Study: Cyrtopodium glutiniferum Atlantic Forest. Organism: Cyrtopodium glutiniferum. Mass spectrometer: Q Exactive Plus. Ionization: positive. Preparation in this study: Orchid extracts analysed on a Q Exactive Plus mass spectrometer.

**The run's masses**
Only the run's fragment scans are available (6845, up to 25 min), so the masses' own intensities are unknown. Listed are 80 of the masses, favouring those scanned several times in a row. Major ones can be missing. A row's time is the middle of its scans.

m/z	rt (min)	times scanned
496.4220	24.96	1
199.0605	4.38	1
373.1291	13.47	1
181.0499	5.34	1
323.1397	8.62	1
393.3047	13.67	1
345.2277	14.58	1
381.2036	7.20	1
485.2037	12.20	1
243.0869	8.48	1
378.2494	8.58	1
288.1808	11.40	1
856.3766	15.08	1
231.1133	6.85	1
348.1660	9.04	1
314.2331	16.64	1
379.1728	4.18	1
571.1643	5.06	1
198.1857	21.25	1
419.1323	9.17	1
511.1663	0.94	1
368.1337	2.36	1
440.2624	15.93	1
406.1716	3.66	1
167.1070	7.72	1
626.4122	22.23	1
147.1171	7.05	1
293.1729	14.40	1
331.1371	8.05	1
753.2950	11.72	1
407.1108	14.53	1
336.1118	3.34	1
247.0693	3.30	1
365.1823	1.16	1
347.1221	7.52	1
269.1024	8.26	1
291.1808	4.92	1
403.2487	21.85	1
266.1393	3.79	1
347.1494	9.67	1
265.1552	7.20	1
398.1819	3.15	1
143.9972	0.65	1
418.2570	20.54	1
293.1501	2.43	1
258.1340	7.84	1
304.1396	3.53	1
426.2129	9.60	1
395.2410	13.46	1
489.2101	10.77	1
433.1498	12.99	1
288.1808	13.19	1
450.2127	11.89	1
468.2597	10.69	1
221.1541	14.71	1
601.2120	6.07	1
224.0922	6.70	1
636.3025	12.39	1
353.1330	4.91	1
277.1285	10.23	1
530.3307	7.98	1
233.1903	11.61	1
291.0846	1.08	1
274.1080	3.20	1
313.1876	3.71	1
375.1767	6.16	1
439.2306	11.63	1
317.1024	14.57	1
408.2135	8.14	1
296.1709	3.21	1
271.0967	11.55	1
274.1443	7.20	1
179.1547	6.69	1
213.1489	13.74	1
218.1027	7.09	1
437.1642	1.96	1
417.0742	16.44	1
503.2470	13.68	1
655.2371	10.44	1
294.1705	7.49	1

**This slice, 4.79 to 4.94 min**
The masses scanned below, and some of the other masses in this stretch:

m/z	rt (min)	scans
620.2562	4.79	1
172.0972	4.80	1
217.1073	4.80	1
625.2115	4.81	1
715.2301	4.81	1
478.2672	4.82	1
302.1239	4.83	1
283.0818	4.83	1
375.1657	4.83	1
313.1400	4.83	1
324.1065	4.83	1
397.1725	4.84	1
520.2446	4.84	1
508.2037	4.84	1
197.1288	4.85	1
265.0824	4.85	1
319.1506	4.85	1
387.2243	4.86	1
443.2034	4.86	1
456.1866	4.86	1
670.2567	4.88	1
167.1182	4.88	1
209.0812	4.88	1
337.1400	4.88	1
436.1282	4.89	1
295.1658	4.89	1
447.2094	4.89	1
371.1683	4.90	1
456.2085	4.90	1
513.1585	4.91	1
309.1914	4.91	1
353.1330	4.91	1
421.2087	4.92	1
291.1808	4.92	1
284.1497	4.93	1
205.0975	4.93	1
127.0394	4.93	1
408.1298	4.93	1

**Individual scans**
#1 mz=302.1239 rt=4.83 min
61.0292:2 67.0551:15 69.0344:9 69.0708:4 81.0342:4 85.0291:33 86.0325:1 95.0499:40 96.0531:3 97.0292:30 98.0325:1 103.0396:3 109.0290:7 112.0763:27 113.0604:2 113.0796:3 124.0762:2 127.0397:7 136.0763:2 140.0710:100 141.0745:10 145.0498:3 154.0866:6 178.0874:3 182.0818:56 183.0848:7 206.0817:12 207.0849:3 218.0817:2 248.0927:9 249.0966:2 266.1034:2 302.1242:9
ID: Likely formula C13H19NO7 ([M+H]+, ion C13H20NO7+). Estimated probability 0.86.
Ranked candidates for C13H19NO7 [M+H]+: 0.35 CCC1=C(C)C(=O)N(C2OC(CO)C(O)C(O)C2O)C1=O; 0.65 other
Peak assignments: 67.0551: C5H7+; 69.0344: C4H5O+; 85.0291: C4H5O2+; 95.0499: C6H7O+; 97.0292: C5H5O2+; 109.0290: C6H5O2+; 112.0763: C6H10NO+; 127.0397: C6H7O3+; 140.0710: C7H10NO2+; 154.0866: C8H12NO2+; 182.0818: C9H12NO3+; 206.0817: C11H12NO3+; 248.0927: C13H14NO4+; 302.1242: C13H20NO7+ (precursor)

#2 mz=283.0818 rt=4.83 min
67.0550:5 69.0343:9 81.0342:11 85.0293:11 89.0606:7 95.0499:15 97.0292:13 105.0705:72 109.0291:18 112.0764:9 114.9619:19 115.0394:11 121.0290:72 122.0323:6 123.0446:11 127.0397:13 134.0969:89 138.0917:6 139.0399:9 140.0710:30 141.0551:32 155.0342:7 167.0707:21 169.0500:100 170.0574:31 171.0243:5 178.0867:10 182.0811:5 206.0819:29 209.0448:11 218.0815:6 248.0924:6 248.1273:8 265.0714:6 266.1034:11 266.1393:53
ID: Likely formula C13H14O7 ([M+H]+, ion C13H15O7+). Estimated probability 0.85.
Peak assignments: 67.0550: C5H7+; 69.0343: C4H5O+; 81.0342: C5H5O+; 85.0293: C4H5O2+; 89.0606: C4H9O2+; 95.0499: C6H7O+; 97.0292: C5H5O2+; 105.0705: C8H9+; 109.0291: C6H5O2+; 115.0394: C5H7O3+; 121.0290: C7H5O2+; 123.0446: C7H7O2+; 127.0397: C6H7O3+; 139.0399: C7H7O3+; 141.0551: C7H9O3+; 155.0342: C7H7O4+; 167.0707: C9H11O3+; 169.0500: C8H9O4+; 170.0574: C8H10O4+•; 209.0448: C10H9O5+; 265.0714: C13H13O6+

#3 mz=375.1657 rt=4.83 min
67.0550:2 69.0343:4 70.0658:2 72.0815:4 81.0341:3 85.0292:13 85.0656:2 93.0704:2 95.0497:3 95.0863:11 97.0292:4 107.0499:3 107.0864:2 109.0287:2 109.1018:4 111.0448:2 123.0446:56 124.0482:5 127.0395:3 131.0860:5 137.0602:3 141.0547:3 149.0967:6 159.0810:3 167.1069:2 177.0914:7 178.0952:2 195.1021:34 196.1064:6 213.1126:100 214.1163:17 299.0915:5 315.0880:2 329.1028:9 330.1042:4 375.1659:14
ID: Likely formula C17H26O9 ([M+H]+, ion C17H27O9+). Estimated probability 0.96.
Peak assignments: 85.0292: C4H5O2+; 95.0863: C7H11+; 123.0446: C7H7O2+; 131.0860: C10H11+; 149.0967: C10H13O+; 177.0914: C11H13O2+; 195.1021: C11H15O3+; 213.1126: C11H17O4+; 375.1659: C17H27O9+ (precursor)

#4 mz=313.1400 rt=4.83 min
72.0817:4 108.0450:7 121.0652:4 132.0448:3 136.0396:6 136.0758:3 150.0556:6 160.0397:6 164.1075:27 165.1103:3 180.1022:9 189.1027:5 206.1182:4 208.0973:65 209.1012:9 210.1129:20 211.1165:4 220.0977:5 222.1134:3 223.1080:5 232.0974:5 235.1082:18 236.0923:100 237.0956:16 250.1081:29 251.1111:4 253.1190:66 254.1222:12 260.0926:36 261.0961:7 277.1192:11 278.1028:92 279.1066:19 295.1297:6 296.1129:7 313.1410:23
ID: Ion formula C14H21N2O6+; adduct and structure open. Estimated probability 0.99.
Peak assignments: 108.0450: C6H6NO+; 121.0652: C8H9O+; 136.0396: C7H6NO2+; 150.0556: C8H8NO2+; 160.0397: C9H6NO2+; 164.1075: C10H14NO+; 180.1022: C10H14NO2+; 189.1027: C11H13N2O+; 208.0973: C11H14NO3+; 210.1129: C11H16NO3+; 220.0977: C12H14NO3+; 223.1080: C11H15N2O3+; 232.0974: C13H14NO3+; 235.1082: C12H15N2O3+; 236.0923: C12H14NO4+; 250.1081: C13H16NO4+; 253.1190: C12H17N2O4+; 260.0926: C14H14NO4+; 277.1192: C14H17N2O4+; 278.1028: C14H16NO5+; 295.1297: C14H19N2O5+; 313.1410: C14H21N2O6+ (precursor)

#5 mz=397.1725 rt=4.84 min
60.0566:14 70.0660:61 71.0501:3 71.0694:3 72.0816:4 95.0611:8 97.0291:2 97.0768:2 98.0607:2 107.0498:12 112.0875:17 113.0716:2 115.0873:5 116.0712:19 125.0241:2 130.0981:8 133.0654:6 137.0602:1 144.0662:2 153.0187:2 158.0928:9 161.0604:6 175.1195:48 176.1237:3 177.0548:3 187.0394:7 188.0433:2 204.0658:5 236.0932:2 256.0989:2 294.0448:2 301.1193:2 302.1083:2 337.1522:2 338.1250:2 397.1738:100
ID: Likely formula C17H24N4O7 ([M+H]+, ion C17H25N4O7+). Estimated probability 0.98. Likely class: Carboxylic acids and derivatives.
Ranked candidates for C17H24N4O7 [M+H]+: 0.18 N=C(N)NCCCC(NC(=O)C(O)(CC(=O)O)Cc1ccc(O)cc1)C(=O)O (in silico); 0.82 other
Peak assignments: 70.0660: C4H8N+; 71.0501: C4H7O+; 72.0816: C4H10N+; 95.0611: C5H7N2+; 107.0498: C7H7O+; 112.0875: C5H10N3+; 115.0873: C5H11N2O+; 116.0712: C5H10NO2+; 130.0981: C5H12N3O+; 133.0654: C9H9O+; 158.0928: C6H12N3O2+; 161.0604: C10H9O2+; 175.1195: C6H15N4O2+; 177.0548: C10H9O3+; 187.0394: C11H7O3+; 204.0658: C11H10NO3+; 397.1738: C17H25N4O7+ (precursor)

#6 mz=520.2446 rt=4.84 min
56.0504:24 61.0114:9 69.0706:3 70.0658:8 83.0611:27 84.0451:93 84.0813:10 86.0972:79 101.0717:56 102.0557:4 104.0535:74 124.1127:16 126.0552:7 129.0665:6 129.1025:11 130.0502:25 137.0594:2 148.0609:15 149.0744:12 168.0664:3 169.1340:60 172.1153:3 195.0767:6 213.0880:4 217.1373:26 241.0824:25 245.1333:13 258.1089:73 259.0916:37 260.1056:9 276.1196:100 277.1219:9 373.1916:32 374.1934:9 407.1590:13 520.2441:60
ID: Likely formula C21H37N5O8S ([M+H]+, ion C21H38N5O8S+). Estimated probability 1.00. Likely class: Polypeptides.
Ranked candidates for C21H37N5O8S [M+H]+: 0.13 CCC(C)C(N)C(=O)NC(CCSC)C(=O)NC(CCC(N)=O)C(=O)NC(CCC(=O)O)C(=O)O (in silico); 0.87 other
Peak assignments: 56.0504: C3H6N+; 61.0114: C2H5S+; 70.0658: C4H8N+; 83.0611: C4H7N2+; 84.0451: C4H6NO+; 84.0813: C5H10N+; 86.0972: C5H12N+; 101.0717: C4H9N2O+; 104.0535: C4H10NS+; 124.1127: C8H14N+; 126.0552: C6H8NO2+; 129.0665: C5H9N2O2+; 129.1025: C6H13N2O+; 130.0502: C5H8NO3+; 148.0609: C5H10NO4+; 149.0744: C5H13N2OS+; 169.1340: C9H17N2O+; 195.0767: C9H11N2O3+; 217.1373: C10H21N2OS+; 241.0824: C10H13N2O5+; 259.0916: C14H15N2OS+; 520.2441: C21H38N5O8S+ (precursor)

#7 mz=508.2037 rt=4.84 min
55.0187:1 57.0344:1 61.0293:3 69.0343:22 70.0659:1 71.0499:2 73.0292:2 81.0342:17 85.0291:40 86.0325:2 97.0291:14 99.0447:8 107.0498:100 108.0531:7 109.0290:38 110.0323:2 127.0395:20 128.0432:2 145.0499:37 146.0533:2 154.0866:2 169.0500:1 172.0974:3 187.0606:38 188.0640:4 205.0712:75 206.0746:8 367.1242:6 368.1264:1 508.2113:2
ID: Likely formula C21H30O13 ([M+NH4]+, ion C21H34NO13+). Estimated probability 1.00.
Peak assignments: 69.0343: C4H5O+; 81.0342: C5H5O+; 85.0291: C4H5O2+; 97.0291: C5H5O2+; 99.0447: C5H7O2+; 107.0498: C7H7O+; 109.0290: C6H5O2+; 127.0395: C6H7O3+; 145.0499: C6H9O4+; 187.0606: C8H11O5+; 205.0712: C8H13O6+

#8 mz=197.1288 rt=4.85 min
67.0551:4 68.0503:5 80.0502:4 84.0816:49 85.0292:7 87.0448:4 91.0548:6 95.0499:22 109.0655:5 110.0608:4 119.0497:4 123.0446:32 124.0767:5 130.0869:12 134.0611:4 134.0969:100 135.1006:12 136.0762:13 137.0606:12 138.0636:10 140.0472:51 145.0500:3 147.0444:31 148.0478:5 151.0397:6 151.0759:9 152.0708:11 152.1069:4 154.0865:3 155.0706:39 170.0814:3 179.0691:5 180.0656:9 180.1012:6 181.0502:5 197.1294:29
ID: Likely formula C10H16N2O2 ([M+H]+, ion C10H17N2O2+). Estimated probability 0.97.
Ranked candidates for C10H16N2O2 [M+H]+: 0.41 alpha-Amino-1H-pyrrole-1-hexanoic acid, NC(CCCCn1cccc1)C(=O)O; 0.05 Amyclenomycin, NC1C=CC(CCC(N)C(=O)O)C=C1; 0.54 other
Peak assignments: 68.0503: C4H6N+; 84.0816: C5H10N+; 85.0292: C4H5O2+; 87.0448: C4H7O2+; 91.0548: C7H7+; 95.0499: C6H7O+; 109.0655: C7H9O+; 123.0446: C7H7O2+; 124.0767: C7H10NO+; 130.0869: C6H12NO2+; 134.0969: C9H12N+; 136.0762: C8H10NO+; 137.0606: C8H9O2+; 151.0759: C9H11O2+; 152.0708: C8H10NO2+; 152.1069: C9H14NO+; 197.1294: C10H17N2O2+ (precursor)

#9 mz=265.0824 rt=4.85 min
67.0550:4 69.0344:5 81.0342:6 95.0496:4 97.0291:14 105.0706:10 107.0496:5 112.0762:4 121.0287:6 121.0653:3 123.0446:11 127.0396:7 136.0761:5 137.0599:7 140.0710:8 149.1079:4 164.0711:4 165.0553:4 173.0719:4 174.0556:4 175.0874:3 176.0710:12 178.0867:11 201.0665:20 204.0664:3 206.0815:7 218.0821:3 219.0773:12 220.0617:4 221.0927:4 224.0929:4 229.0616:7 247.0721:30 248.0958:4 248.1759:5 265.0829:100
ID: Ion formula C12H13N2O5+; adduct and structure open. Estimated probability 0.99.
Peak assignments: 67.0550: C5H7+; 69.0344: C4H5O+; 81.0342: C5H5O+; 95.0496: C6H7O+; 97.0291: C5H5O2+; 105.0706: C8H9+; 107.0496: C7H7O+; 112.0762: C6H10NO+; 121.0287: C7H5O2+; 121.0653: C8H9O+; 123.0446: C7H7O2+; 127.0396: C6H7O3+; 136.0761: C8H10NO+; 137.0599: C8H9O2+; 140.0710: C7H10NO2+; 149.1079: C9H13N2+; 164.0711: C9H10NO2+; 165.0553: C9H9O3+; 173.0719: C10H9N2O+; 174.0556: C10H8NO2+; 175.0874: C10H11N2O+; 176.0710: C10H10NO2+; 178.0867: C10H12NO2+; 201.0665: C11H9N2O2+; 204.0664: C11H10NO3+; 206.0815: C11H12NO3+; 219.0773: C11H11N2O3+; 220.0617: C11H10NO4+; 221.0927: C11H13N2O3+; 229.0616: C12H9N2O3+; 247.0721: C12H11N2O4+; 265.0829: C12H13N2O5+ (precursor)

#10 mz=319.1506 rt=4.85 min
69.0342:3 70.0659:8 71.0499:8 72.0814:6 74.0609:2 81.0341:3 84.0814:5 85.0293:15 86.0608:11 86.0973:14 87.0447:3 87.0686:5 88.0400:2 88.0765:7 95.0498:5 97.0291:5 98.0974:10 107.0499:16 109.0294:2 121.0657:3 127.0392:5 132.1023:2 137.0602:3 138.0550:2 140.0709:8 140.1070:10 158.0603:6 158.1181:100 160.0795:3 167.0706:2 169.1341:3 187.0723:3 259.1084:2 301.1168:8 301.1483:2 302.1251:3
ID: Elutes with scan 1, and the two masses fit one molecule, C13H19NO7, as [M+H]+ there and [M+NH4]+ here. So this ion is probably C13H23N2O7+.
Peak assignments: 70.0659: C4H8N+; 71.0499: C4H7O+; 72.0814: C4H10N+; 84.0814: C5H10N+; 85.0293: C4H5O2+; 86.0608: C4H8NO+; 86.0973: C5H12N+; 88.0765: C4H10NO+; 95.0498: C6H7O+; 97.0291: C5H5O2+; 98.0974: C6H12N+; 107.0499: C7H7O+; 127.0392: C6H7O3+; 140.0709: C7H10NO2+; 140.1070: C8H14NO+; 158.0603: C10H8NO+; 158.1181: C8H16NO2+

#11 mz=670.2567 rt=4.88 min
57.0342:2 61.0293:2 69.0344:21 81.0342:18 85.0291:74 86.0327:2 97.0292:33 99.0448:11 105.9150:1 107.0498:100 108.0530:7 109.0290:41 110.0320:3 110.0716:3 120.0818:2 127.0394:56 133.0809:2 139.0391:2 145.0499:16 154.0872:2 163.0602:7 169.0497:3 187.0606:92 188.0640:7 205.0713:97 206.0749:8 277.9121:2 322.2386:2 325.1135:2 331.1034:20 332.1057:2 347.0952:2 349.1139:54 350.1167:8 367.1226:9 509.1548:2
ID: Likely formula C27H40O18 ([M+NH4]+, ion C27H44NO18+). Estimated probability 0.99.
Peak assignments: 69.0344: C4H5O+; 81.0342: C5H5O+; 85.0291: C4H5O2+; 97.0292: C5H5O2+; 99.0448: C5H7O2+; 107.0498: C7H7O+; 109.0290: C6H5O2+; 127.0394: C6H7O3+; 145.0499: C6H9O4+; 163.0602: C6H11O5+; 187.0606: C8H11O5+; 205.0713: C8H13O6+; 331.1034: C14H19O9+; 349.1139: C14H21O10+

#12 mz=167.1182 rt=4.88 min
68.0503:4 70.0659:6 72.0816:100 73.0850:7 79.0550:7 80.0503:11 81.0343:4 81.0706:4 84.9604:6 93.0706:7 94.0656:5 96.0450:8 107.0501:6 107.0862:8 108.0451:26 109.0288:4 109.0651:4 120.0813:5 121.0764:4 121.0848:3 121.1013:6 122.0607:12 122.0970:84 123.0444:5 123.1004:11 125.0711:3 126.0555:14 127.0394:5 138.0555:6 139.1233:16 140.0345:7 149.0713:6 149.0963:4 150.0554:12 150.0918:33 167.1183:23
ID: Ion formula C9H15N2O+; adduct and structure open. Estimated probability 0.98.
Ranked candidates for C9H14N2O [M+H]+: 0.12 NCCCCn1cccc1C=O (in silico); 0.04 NCCCCc1ccc(C=O)[nH]1 (in silico); 0.84 other
Peak assignments: 70.0659: C4H8N+; 72.0816: C4H10N+; 79.0550: C6H7+; 80.0503: C5H6N+; 81.0343: C5H5O+; 81.0706: C6H9+; 93.0706: C7H9+; 94.0656: C6H8N+; 96.0450: C5H6NO+; 107.0501: C7H7O+; 107.0862: C8H11+; 108.0451: C6H6NO+; 120.0813: C8H10N+; 121.0764: C7H9N2+; 122.0607: C7H8NO+; 122.0970: C8H12N+; 139.1233: C8H15N2+; 150.0918: C9H12NO+; 167.1183: C9H15N2O+ (precursor)

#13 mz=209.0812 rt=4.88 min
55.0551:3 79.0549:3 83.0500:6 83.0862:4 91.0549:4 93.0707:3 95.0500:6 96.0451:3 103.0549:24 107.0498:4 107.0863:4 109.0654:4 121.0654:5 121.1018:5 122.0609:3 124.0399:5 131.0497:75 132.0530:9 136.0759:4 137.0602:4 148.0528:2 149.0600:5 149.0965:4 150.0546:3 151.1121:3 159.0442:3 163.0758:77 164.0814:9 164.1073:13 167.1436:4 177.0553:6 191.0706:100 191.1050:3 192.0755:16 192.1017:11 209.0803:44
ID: Likely formula C11H12O4 ([M+H]+, ion C11H13O4+). Estimated probability 0.91.
Peak assignments: 83.0500: C5H7O+; 91.0549: C7H7+; 95.0500: C6H7O+; 103.0549: C8H7+; 107.0863: C8H11+; 109.0654: C7H9O+; 121.0654: C8H9O+; 121.1018: C9H13+; 131.0497: C9H7O+; 149.0600: C9H9O2+; 163.0758: C10H11O2+; 177.0553: C10H9O3+; 191.0706: C11H11O3+; 209.0803: C11H13O4+ (precursor)

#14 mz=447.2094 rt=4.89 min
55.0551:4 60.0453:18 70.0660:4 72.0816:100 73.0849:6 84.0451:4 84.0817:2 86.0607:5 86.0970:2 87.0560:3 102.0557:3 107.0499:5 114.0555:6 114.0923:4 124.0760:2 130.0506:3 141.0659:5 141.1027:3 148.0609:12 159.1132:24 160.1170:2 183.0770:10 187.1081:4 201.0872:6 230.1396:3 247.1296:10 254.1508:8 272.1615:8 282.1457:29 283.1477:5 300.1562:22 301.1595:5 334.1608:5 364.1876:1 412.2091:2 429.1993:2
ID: Likely formula C18H30N4O9 ([M+H]+, ion C18H31N4O9+). Estimated probability 1.00.
Ranked candidates for C18H30N4O9 [M+H]+: 0.14 CC(=O)NC(C)C(=O)NC(CO)C(=O)NC(C(=O)NC(CCC(=O)O)C(=O)O)C(C)C (in silico); 0.86 other
Peak assignments: 60.0453: C2H6NO+; 72.0816: C4H10N+; 86.0607: C4H8NO+; 107.0499: C7H7O+; 114.0555: C5H8NO2+; 141.0659: C6H9N2O2+; 148.0609: C5H10NO4+; 159.1132: C7H15N2O2+; 183.0770: C8H11N2O3+; 187.1081: C8H15N2O3+; 201.0872: C8H13N2O4+; 247.1296: C10H19N2O5+; 254.1508: C12H20N3O3+; 272.1615: C12H22N3O4+; 282.1457: C13H20N3O4+; 300.1562: C13H22N3O5+

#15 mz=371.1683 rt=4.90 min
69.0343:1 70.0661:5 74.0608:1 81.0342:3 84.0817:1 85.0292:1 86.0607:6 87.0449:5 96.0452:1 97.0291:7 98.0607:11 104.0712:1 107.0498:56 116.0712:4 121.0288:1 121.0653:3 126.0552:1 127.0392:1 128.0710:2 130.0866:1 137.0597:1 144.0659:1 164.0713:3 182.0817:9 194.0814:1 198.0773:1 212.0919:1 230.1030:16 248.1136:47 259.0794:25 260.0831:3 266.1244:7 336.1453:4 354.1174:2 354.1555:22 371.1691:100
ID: Low-mass fragments fit 116.0712 C5H10NO2+, 107.0498 C7H7O+, 98.0607 C5H8NO+, 97.0291 C5H5O2+, 87.0449 C4H7O2+, 86.0607 C4H8NO+. No formula scored well. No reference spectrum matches.

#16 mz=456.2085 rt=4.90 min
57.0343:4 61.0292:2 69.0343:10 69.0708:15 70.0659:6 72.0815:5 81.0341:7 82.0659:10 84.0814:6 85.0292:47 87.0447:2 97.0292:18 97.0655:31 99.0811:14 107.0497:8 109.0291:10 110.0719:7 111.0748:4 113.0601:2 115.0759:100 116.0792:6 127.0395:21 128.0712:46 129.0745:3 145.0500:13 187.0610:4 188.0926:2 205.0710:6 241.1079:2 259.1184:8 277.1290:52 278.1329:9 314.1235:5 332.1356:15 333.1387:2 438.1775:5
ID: Ion formula C18H34NO12+; adduct and structure open. Estimated probability 0.99.
Peak assignments: 57.0343: C3H5O+; 69.0343: C4H5O+; 69.0708: C5H9+; 81.0341: C5H5O+; 85.0292: C4H5O2+; 97.0292: C5H5O2+; 97.0655: C6H9O+; 99.0811: C6H11O+; 107.0497: C7H7O+; 109.0291: C6H5O2+; 115.0759: C6H11O2+; 127.0395: C6H7O3+; 145.0500: C6H9O4+; 187.0610: C8H11O5+; 205.0710: C8H13O6+; 259.1184: C12H19O6+; 277.1290: C12H21O7+

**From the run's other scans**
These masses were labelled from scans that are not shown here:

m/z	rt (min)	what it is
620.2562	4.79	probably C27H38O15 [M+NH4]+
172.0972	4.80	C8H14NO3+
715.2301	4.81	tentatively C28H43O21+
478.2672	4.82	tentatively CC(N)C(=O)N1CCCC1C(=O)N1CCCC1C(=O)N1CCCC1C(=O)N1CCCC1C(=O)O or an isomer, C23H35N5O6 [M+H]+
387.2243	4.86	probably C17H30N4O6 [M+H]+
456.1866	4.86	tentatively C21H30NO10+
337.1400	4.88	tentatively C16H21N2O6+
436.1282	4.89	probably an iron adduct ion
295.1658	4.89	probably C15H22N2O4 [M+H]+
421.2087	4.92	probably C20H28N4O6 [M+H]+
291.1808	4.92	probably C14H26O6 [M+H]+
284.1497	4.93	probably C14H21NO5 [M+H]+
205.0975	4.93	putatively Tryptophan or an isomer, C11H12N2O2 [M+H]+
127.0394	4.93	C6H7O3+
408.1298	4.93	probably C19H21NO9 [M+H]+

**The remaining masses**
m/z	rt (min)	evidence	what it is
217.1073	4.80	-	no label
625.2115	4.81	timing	probably [M+Na]+ of the molecule that gives 620.2562 (C27H38O15)
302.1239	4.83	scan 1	probably C13H19NO7 [M+H]+
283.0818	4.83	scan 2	probably C13H14O7 [M+H]+
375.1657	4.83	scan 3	probably C17H26O9 [M+H]+
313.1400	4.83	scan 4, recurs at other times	C14H21N2O6+ (perhaps background, or a peak's tail)
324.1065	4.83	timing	probably [M+Na]+ of the molecule that gives 302.1239 (C13H19NO7)
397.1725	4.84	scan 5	probably C17H24N4O7 [M+H]+
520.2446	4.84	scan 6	probably C21H37N5O8S [M+H]+
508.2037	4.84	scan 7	probably C21H30O13 [M+NH4]+
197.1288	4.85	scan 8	probably C10H16N2O2 [M+H]+
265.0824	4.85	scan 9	C12H13N2O5+
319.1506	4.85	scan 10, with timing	probably [M+NH4]+ of the molecule that gives 302.1239 (C13H19NO7)
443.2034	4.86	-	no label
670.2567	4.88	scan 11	probably C27H40O18 [M+NH4]+
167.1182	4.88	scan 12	C9H15N2O+
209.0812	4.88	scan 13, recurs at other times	probably C11H12O4 [M+H]+ (perhaps background, or a peak's tail)
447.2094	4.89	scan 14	probably C18H30N4O9 [M+H]+
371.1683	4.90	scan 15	no label
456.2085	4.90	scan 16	C18H34NO12+
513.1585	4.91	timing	probably [M+Na]+ of the molecule that gives 508.2037 (C21H30O13)
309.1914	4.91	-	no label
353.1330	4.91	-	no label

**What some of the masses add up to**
- At 4.79 min, 2 masses probably come from one molecule, C27H38O15: 620.2562 [M+NH4]+ and 625.2115 [M+Na]+.
- At 4.83 min, 3 masses probably come from one molecule, C13H19NO7: 302.1239 [M+H]+, 324.1065 [M+Na]+ and 319.1506 [M+NH4]+.
- At 4.84 min, 2 masses probably come from one molecule, C21H30O13: 508.2037 [M+NH4]+ and 513.1585 [M+Na]+.